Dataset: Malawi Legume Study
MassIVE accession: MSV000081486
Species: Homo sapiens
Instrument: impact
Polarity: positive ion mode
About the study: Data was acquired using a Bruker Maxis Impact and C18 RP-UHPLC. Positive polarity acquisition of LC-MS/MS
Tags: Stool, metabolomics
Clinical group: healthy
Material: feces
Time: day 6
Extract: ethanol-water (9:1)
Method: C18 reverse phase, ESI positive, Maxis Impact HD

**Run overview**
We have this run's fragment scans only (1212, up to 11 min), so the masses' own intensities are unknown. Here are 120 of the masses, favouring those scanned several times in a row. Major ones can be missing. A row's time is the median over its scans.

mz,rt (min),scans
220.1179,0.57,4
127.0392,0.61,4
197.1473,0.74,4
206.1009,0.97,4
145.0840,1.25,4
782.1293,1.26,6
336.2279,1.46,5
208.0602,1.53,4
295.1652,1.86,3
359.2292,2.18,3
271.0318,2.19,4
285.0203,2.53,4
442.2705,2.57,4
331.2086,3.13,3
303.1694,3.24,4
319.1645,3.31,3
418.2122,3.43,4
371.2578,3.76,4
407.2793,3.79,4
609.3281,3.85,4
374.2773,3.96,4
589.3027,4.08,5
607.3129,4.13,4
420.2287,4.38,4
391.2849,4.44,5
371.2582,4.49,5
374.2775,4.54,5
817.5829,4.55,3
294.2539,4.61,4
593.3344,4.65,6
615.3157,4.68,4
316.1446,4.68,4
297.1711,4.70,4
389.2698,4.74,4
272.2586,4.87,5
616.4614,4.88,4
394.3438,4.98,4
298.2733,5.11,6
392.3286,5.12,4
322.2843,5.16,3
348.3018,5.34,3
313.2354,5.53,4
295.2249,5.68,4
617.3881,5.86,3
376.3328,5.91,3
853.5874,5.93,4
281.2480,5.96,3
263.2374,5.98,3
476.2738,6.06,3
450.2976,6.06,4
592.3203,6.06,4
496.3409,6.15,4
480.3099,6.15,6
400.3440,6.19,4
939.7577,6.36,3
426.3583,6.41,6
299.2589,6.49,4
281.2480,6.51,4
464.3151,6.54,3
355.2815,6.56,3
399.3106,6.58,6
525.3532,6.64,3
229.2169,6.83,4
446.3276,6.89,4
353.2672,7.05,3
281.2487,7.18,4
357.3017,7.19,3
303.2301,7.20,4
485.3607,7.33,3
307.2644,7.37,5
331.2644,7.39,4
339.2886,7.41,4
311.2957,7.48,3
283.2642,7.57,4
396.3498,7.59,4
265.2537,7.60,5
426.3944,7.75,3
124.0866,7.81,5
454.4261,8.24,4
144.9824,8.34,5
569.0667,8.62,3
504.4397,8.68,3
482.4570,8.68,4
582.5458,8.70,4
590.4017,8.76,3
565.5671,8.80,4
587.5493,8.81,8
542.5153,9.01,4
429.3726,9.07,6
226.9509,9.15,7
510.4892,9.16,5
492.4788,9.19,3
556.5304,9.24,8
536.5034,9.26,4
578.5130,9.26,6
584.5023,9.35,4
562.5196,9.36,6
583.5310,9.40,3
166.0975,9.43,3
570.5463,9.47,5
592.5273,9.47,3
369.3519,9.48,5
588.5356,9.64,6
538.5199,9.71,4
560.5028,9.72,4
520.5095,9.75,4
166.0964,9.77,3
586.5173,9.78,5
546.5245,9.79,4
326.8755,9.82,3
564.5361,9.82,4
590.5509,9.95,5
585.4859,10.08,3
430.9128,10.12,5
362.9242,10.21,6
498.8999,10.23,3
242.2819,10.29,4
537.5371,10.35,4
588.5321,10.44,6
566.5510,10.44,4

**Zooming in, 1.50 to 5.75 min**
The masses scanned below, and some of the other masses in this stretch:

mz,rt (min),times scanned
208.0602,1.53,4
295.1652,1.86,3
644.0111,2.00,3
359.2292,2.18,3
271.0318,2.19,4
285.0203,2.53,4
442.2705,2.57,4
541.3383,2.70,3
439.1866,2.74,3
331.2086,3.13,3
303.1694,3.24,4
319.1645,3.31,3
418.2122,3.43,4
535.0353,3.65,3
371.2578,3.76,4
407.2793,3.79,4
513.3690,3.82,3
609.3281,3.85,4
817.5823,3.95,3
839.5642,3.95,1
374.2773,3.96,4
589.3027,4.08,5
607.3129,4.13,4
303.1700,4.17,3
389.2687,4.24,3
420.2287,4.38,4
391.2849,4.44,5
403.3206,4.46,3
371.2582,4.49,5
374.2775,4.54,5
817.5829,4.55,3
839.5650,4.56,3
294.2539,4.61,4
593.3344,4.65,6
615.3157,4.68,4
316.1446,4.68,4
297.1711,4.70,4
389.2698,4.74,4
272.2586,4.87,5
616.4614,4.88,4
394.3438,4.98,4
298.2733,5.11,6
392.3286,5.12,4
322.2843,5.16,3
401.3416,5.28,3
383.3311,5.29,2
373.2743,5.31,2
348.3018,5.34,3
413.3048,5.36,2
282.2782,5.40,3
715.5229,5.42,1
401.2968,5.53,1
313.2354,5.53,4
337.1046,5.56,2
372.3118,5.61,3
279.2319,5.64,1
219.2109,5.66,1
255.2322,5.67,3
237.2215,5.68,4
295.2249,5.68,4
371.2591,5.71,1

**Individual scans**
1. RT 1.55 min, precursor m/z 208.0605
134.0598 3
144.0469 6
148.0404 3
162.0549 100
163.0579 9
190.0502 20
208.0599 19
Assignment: Ion C10H10NO4+, likely [M+H]+ of C10H9NO4; structure open.
Fragment ions: m/z 208.0599 C10H10NO4+ precursor; m/z 190.0502 C10H8NO3+ (loss of H2O); m/z 162.0549 C9H8NO2+ (loss of CH2O2)
Structure candidates for C10H9NO4 [M+H]+, most likely first: 2-(6-hydroxy-2-oxo-1,3-dihydroindol-3-yl)acetic acid, O=C(O)CC1C(=O)Nc2cc(O)ccc21 8%; 2-(7-hydroxy-2-oxo-1,3-dihydroindol-3-yl)acetic acid, O=C(O)CC1C(=O)Nc2c(O)cccc21 7%; 2-(5-hydroxy-2-oxo-1,3-dihydroindol-3-yl)acetic acid, O=C(O)CC1C(=O)Nc2ccc(O)cc21 (in silico) 5%; none of these 80%

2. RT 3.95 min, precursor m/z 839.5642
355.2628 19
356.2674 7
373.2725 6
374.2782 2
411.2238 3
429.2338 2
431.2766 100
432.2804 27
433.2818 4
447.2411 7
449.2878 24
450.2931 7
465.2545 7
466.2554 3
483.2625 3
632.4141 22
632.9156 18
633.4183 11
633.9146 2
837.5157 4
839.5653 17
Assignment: Composition C48H80NaO10+; not identified further. Class: Steroids and steroid derivatives.
Fragment ions: m/z 839.5653 C48H80NaO10+ precursor; m/z 449.2878 C24H42NaO6+; m/z 447.2411 C25H35O7+; m/z 373.2725 C22H38NaO3+

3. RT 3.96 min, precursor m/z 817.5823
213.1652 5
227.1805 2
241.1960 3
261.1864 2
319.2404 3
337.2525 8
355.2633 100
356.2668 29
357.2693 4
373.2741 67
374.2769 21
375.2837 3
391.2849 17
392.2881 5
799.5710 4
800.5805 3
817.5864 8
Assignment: Composition C48H81O10+; not identified further. Class: Steroids and steroid derivatives.
Fragment ions: m/z 817.5864 C48H81O10+ precursor; m/z 799.5710 C48H79O9+ (loss of H2O); m/z 391.2849 C24H39O4+; m/z 373.2741 C24H37O3+; m/z 355.2633 C24H35O2+; m/z 337.2525 C24H33O+; m/z 213.1652 C16H21+

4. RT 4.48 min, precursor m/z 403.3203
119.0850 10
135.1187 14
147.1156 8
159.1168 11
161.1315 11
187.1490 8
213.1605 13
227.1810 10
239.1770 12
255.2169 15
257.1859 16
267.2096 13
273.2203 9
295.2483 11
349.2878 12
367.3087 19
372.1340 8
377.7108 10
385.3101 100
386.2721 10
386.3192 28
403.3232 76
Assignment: Composition C26H43O3+; not identified further.
Fragment ions: m/z 403.3232 C26H43O3+ precursor; m/z 386.3192 C26H42O2+•; m/z 385.3101 C26H41O2+ (loss of H2O); m/z 227.1810 C17H23+; m/z 187.1490 C14H19+; m/z 159.1168 C12H15+; m/z 119.0850 C9H11+
Structure candidates for C26H42O3 [M+H]+, most likely first: CC(CCCC(C)(C)O)C1CCC2C(C=CC3=CC(O)CC(O)C3)=CCCC21C 12%; CC(=O)C12CCCCC1CC1C3CC(C)C4(O)CC(O)CCC4(C)C3CCC12C 4%; CC(=O)CCC1OC2CC3C4CCC5CC(O)CCC5(C)C4CCC3(C)C2C1C 3%; none of these 81%

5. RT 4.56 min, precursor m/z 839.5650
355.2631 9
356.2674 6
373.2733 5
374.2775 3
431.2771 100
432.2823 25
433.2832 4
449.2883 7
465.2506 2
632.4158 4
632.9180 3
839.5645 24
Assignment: Composition C48H80NaO10+; not identified further. Class: Steroids and steroid derivatives.
Fragment ions: m/z 839.5645 C48H80NaO10+ precursor; m/z 449.2883 C24H42NaO6+; m/z 431.2771 C24H40NaO5+

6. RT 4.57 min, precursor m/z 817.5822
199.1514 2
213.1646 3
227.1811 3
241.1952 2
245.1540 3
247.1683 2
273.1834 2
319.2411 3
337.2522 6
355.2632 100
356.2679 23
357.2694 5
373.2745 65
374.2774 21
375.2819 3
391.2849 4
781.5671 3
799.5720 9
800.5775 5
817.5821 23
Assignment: Composition C48H81O10+; not identified further. Class: Steroids and steroid derivatives.
Fragment ions: m/z 817.5821 C48H81O10+ precursor; m/z 799.5720 C48H79O9+ (loss of H2O); m/z 391.2849 C24H39O4+; m/z 373.2745 C24H37O3+; m/z 355.2632 C24H35O2+; m/z 337.2522 C24H33O+

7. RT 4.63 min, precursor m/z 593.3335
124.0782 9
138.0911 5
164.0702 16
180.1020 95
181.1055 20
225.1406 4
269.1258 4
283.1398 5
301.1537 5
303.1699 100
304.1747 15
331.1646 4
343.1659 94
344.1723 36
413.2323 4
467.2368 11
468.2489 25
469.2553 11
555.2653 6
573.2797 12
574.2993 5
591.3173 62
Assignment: Ion C33H45N4O6+, likely [M+H]+ of C33H44N4O6; structure open. Class: Tetrapyrroles and derivatives.
Fragment ions: m/z 468.2489 C26H34N3O5+; m/z 467.2368 C30H31N2O3+; m/z 343.1659 C19H23N2O4+; m/z 303.1699 C17H23N2O3+; m/z 283.1398 C12H19N4O4+; m/z 269.1258 C11H17N4O4+; m/z 180.1020 C10H14NO2+; m/z 138.0911 C8H12NO+
Structure candidates for C33H44N4O6 [M+H]+, most likely first: Urobilinogen, CCC1=C(C)C(Cc2[nH]c(Cc3[nH]c(CC4NC(=O)C(C)=C4CC)c(C)c3CCC(=O)O)c(CCC(=O)O)c2C)NC1=O 47%; CCC1=C(C)C(Cc2[nH]c(Cc3[nH]c(CC4NC(=O)C(CC)=C4C)c(C)c3CCC(=O)O)c(CCC(=O)O)c2C)NC1=O 14%; none of these 39%

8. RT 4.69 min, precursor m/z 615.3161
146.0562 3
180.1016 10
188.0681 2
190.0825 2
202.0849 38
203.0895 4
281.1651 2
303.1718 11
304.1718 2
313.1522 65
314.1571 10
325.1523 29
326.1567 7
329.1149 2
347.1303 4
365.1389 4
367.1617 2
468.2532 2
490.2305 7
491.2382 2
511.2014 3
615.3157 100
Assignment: Elutes with scan 7, and together they fit one molecule, C33H44N4O6, as [M+H]+ there and [M+Na]+ here. Tentatively Urobilinogen, CCC1=C(C)C(Cc2[nH]c(Cc3[nH]c(CC4NC(=O)C(C)=C4CC)c(C)c3CCC(=O)O)c(CCC(=O)O)c2C)NC1=O (C33H44N4O6, [M+Na]+). Class: Tetrapyrroles and derivatives.
Fragment ions: m/z 615.3157 C33H44N4NaO6+ precursor; m/z 490.2305 C26H33N3NaO5+; m/z 347.1303 C22H19O4+; m/z 202.0849 C10H13NNaO2+; m/z 146.0562 C4H8N3O3+
Structure candidates for C33H44N4O6 [M+Na]+, most likely first: Urobilinogen, CCC1=C(C)C(Cc2[nH]c(Cc3[nH]c(CC4NC(=O)C(C)=C4CC)c(C)c3CCC(=O)O)c(CCC(=O)O)c2C)NC1=O 68%; CCC1=C(C)C(Cc2[nH]c(Cc3[nH]c(CC4NC(=O)C(CC)=C4C)c(C)c3CCC(=O)O)c(CCC(=O)O)c2C)NC1=O 9%; none of these 23%

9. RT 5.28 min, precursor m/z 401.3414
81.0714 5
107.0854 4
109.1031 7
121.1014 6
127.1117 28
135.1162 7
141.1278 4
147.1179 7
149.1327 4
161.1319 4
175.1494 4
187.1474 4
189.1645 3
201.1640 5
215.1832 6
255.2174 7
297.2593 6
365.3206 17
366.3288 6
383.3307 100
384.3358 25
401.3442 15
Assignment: [M+H]+ of C27H44O2; a weak lead is 24-oxocholesterol (LMST01010133), CC(C)C(=O)CCC(C)C1CCC2C3CC=C4CC(O)CCC4(C)C3CCC12C or something close to it. Class: Steroids and steroid derivatives.
Fragment ions: m/z 401.3442 C27H45O2+ precursor; m/z 383.3307 C27H43O+ (loss of H2O); m/z 365.3206 C27H41+ (loss of 2 H2O); m/z 297.2593 C22H33+; m/z 201.1640 C15H21+; m/z 147.1179 C11H15+; m/z 127.1117 C8H15O+; m/z 121.1014 C9H13+; m/z 107.0854 C8H11+
Structure candidates for C27H44O2 [M+H]+, most likely first: 24-oxocholesterol (LMST01010133), CC(C)C(=O)CCC(C)C1CCC2C3CC=C4CC(O)CCC4(C)C3CCC12C 26%; none of these 74%

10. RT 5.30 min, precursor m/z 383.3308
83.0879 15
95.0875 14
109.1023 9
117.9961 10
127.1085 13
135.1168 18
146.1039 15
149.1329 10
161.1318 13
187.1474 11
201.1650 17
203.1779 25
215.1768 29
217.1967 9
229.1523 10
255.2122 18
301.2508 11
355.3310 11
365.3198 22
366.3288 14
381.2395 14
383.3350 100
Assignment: Precursor loses H2O to 365.3198. By mass alone: 149.1329 C11H17+, 135.1168 C10H15+, 109.1023 C8H13+. No formula scored well. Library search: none.

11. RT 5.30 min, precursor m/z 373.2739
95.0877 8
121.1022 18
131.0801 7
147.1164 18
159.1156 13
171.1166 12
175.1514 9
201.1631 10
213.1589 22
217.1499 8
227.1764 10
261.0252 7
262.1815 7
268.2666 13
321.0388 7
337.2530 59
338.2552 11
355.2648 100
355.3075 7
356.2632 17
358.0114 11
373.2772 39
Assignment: Composition C24H37O3+; not identified further. Class: Steroids and steroid derivatives.
Fragment ions: m/z 373.2772 C24H37O3+ precursor; m/z 355.2648 C24H35O2+ (loss of H2O); m/z 337.2530 C24H33O+ (loss of 2 H2O); m/z 171.1166 C13H15+; m/z 147.1164 C11H15+; m/z 121.1022 C9H13+

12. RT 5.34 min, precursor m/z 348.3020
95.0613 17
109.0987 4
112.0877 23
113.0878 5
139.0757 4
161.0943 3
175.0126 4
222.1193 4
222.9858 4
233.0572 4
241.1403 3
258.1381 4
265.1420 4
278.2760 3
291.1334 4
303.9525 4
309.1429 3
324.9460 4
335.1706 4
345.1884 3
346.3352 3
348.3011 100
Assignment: [M+H]+ of C21H37N3O; a weak lead is histamine-C16:1, CCCCCCC=CCCCCCCCC(=O)NCCc1ncc[nH]1 or something close to it.

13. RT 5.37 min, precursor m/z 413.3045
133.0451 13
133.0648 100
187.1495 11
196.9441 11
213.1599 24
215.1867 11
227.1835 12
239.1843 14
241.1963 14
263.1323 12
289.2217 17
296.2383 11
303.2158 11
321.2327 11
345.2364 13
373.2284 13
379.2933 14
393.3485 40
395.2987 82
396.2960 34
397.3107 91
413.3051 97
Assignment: Best ion formula, uncertain: C27H41O3+.

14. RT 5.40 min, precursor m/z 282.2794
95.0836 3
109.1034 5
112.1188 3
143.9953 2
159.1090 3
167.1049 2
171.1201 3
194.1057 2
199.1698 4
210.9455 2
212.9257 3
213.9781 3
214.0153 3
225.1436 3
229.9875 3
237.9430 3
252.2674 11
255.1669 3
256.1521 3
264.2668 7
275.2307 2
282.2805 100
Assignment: Best ion formula, uncertain: C18H36NO+.

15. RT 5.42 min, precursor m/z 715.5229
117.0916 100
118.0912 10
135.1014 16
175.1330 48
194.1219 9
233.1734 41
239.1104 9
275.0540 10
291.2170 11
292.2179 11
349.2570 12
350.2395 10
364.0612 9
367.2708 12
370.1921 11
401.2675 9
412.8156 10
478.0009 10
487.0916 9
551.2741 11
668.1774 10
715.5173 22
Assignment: Best ion formula, uncertain: C36H75O13+.
Fragment ions: m/z 715.5173 C36H75O13+ precursor; m/z 367.2708 C18H39O7+; m/z 291.2170 C15H31O5+; m/z 175.1330 C9H19O3+; m/z 135.1014 C6H15O3+; m/z 117.0916 C6H13O2+
Structure candidates for C36H74O13 [M+H]+, most likely first: PPG (12), CC(O)COC(C)COC(C)COC(C)COC(C)COC(C)COC(C)COC(C)COC(C)COC(C)COC(C)COC(C)CO 21%; OCCCOCCCOCCCOCCCOCCCOCCCOCCCOCCCOCCCOCCCOCCCOCCCO 7%; none of these 72%

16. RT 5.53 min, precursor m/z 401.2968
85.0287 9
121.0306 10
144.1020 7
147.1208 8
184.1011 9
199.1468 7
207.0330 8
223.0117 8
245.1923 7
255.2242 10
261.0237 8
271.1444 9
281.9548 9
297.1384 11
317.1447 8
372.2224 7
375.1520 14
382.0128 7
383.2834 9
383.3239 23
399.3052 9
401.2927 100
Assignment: By mass alone: 85.0287 C4H5O2+. No formula scored well. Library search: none.

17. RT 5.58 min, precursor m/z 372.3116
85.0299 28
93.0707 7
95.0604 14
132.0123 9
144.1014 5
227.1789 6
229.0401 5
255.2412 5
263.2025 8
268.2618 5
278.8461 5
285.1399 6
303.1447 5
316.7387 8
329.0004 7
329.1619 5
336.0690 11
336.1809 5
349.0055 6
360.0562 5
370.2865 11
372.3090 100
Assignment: By mass alone: 95.0604 C5H7N2+, 93.0707 C7H9+. No formula scored well. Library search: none.

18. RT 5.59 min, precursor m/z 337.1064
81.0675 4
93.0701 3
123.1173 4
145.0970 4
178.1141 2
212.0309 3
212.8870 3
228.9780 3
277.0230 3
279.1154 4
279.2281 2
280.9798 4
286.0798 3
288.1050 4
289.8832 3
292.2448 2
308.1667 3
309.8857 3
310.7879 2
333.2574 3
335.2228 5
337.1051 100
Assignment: Best ion formula, uncertain: C18H18NaO5+. Another ion of the same compound would help confirm this.

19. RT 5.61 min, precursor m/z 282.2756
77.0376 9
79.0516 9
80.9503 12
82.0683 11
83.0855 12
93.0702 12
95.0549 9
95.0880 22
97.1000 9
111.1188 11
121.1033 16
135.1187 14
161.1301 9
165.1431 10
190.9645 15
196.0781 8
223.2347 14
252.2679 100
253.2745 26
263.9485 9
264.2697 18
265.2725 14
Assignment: No formula scored well. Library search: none.

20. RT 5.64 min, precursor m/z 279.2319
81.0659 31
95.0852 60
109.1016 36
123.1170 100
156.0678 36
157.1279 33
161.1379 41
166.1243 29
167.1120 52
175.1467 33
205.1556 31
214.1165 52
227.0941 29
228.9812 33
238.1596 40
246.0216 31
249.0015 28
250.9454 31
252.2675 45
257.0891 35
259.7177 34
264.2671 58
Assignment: By mass alone: 123.1170 C9H15+, 109.1016 C8H13+, 95.0852 C7H11+. No formula scored well. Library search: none.

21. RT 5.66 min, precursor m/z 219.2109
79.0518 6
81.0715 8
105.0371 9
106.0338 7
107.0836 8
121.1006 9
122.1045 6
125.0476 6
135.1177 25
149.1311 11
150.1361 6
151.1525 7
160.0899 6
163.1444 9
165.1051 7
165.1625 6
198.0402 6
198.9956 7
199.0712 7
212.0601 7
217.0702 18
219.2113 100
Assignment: Best ion formula, uncertain: C16H27+.

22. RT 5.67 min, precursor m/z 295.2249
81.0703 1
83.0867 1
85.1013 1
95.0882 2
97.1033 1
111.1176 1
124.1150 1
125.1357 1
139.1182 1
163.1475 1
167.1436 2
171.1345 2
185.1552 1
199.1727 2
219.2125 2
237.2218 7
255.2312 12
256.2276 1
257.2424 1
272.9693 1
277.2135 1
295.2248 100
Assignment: Best ion formula, uncertain: C16H32NaO3+. A better scan would help confirm this.

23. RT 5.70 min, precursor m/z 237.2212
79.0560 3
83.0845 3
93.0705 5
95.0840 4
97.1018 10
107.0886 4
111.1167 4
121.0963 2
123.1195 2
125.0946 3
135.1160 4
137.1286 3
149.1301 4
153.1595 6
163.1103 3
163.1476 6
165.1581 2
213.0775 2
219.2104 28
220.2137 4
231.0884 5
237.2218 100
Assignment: Composition C16H29O+; not identified further.
Fragment ions: m/z 237.2218 C16H29O+ precursor; m/z 219.2104 C16H27+ (loss of H2O); m/z 111.1167 C8H15+; m/z 97.1018 C7H13+; m/z 93.0705 C7H9+

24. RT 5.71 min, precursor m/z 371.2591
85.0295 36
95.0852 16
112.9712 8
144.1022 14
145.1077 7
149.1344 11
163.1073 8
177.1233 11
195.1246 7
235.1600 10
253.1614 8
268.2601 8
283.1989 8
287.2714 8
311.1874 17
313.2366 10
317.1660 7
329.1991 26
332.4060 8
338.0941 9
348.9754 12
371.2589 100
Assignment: Best ion formula, uncertain: C24H35O3+. A better scan would help confirm this.

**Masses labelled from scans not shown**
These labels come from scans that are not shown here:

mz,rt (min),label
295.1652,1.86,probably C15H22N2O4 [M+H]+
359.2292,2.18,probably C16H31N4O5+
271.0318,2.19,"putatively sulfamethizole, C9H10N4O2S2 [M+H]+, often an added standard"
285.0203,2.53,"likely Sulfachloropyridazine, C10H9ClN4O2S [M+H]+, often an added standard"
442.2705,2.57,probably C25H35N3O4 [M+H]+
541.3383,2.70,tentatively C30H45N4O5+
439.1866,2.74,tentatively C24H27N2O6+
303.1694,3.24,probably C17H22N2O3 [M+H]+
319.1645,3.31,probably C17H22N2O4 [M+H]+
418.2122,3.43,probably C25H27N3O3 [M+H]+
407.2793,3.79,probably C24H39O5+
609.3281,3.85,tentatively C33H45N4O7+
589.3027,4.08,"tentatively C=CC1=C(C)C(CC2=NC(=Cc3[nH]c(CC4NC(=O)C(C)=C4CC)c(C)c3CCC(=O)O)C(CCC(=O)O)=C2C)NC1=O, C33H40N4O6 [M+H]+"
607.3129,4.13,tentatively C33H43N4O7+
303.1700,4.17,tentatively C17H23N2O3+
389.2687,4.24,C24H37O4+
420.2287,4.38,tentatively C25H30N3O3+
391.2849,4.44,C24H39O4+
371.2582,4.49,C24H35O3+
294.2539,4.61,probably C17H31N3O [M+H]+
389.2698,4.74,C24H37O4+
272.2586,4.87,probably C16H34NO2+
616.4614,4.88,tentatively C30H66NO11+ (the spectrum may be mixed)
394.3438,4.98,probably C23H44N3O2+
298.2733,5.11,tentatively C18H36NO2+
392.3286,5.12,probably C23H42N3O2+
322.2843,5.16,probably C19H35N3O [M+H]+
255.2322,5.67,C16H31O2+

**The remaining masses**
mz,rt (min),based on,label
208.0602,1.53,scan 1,probably C10H9NO4 [M+H]+
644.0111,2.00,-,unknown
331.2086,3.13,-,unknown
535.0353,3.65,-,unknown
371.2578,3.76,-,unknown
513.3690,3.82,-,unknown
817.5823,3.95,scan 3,C48H81O10+
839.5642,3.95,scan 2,C48H80NaO10+
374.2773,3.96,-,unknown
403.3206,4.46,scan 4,C26H43O3+
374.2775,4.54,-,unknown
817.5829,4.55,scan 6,C48H81O10+
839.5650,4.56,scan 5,C48H80NaO10+
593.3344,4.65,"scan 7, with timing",probably [M+H]+ of the molecule that gives 615.3157 (tentatively Urobilinogen)
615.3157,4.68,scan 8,"tentatively Urobilinogen, C33H44N4O6 [M+Na]+"
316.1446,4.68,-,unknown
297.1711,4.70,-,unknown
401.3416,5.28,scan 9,"tentatively 24-oxocholesterol (LMST01010133) or an isomer, C27H44O2 [M+H]+"
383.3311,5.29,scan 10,unknown
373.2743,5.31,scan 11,C24H37O3+
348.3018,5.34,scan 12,"tentatively histamine-C16:1 or an isomer, C21H37N3O [M+H]+"
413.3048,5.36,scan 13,tentatively C27H41O3+
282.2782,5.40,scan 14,tentatively C18H36NO+
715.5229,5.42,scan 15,tentatively C36H75O13+
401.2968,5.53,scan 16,unknown
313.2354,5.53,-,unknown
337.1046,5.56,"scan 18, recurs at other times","tentatively C18H18NaO5+ (perhaps background, or a peak's tail)"
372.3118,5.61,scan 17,unknown
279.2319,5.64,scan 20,unknown
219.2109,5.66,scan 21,tentatively C16H27+
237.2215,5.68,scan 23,C16H29O+
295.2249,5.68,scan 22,tentatively C16H32NaO3+
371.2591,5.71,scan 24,tentatively C24H35O3+

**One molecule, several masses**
- At 4.68 min, 2 masses probably come from one molecule, tentatively Urobilinogen (C33H44N4O6): 615.3157 [M+Na]+ and 593.3344 [M+H]+.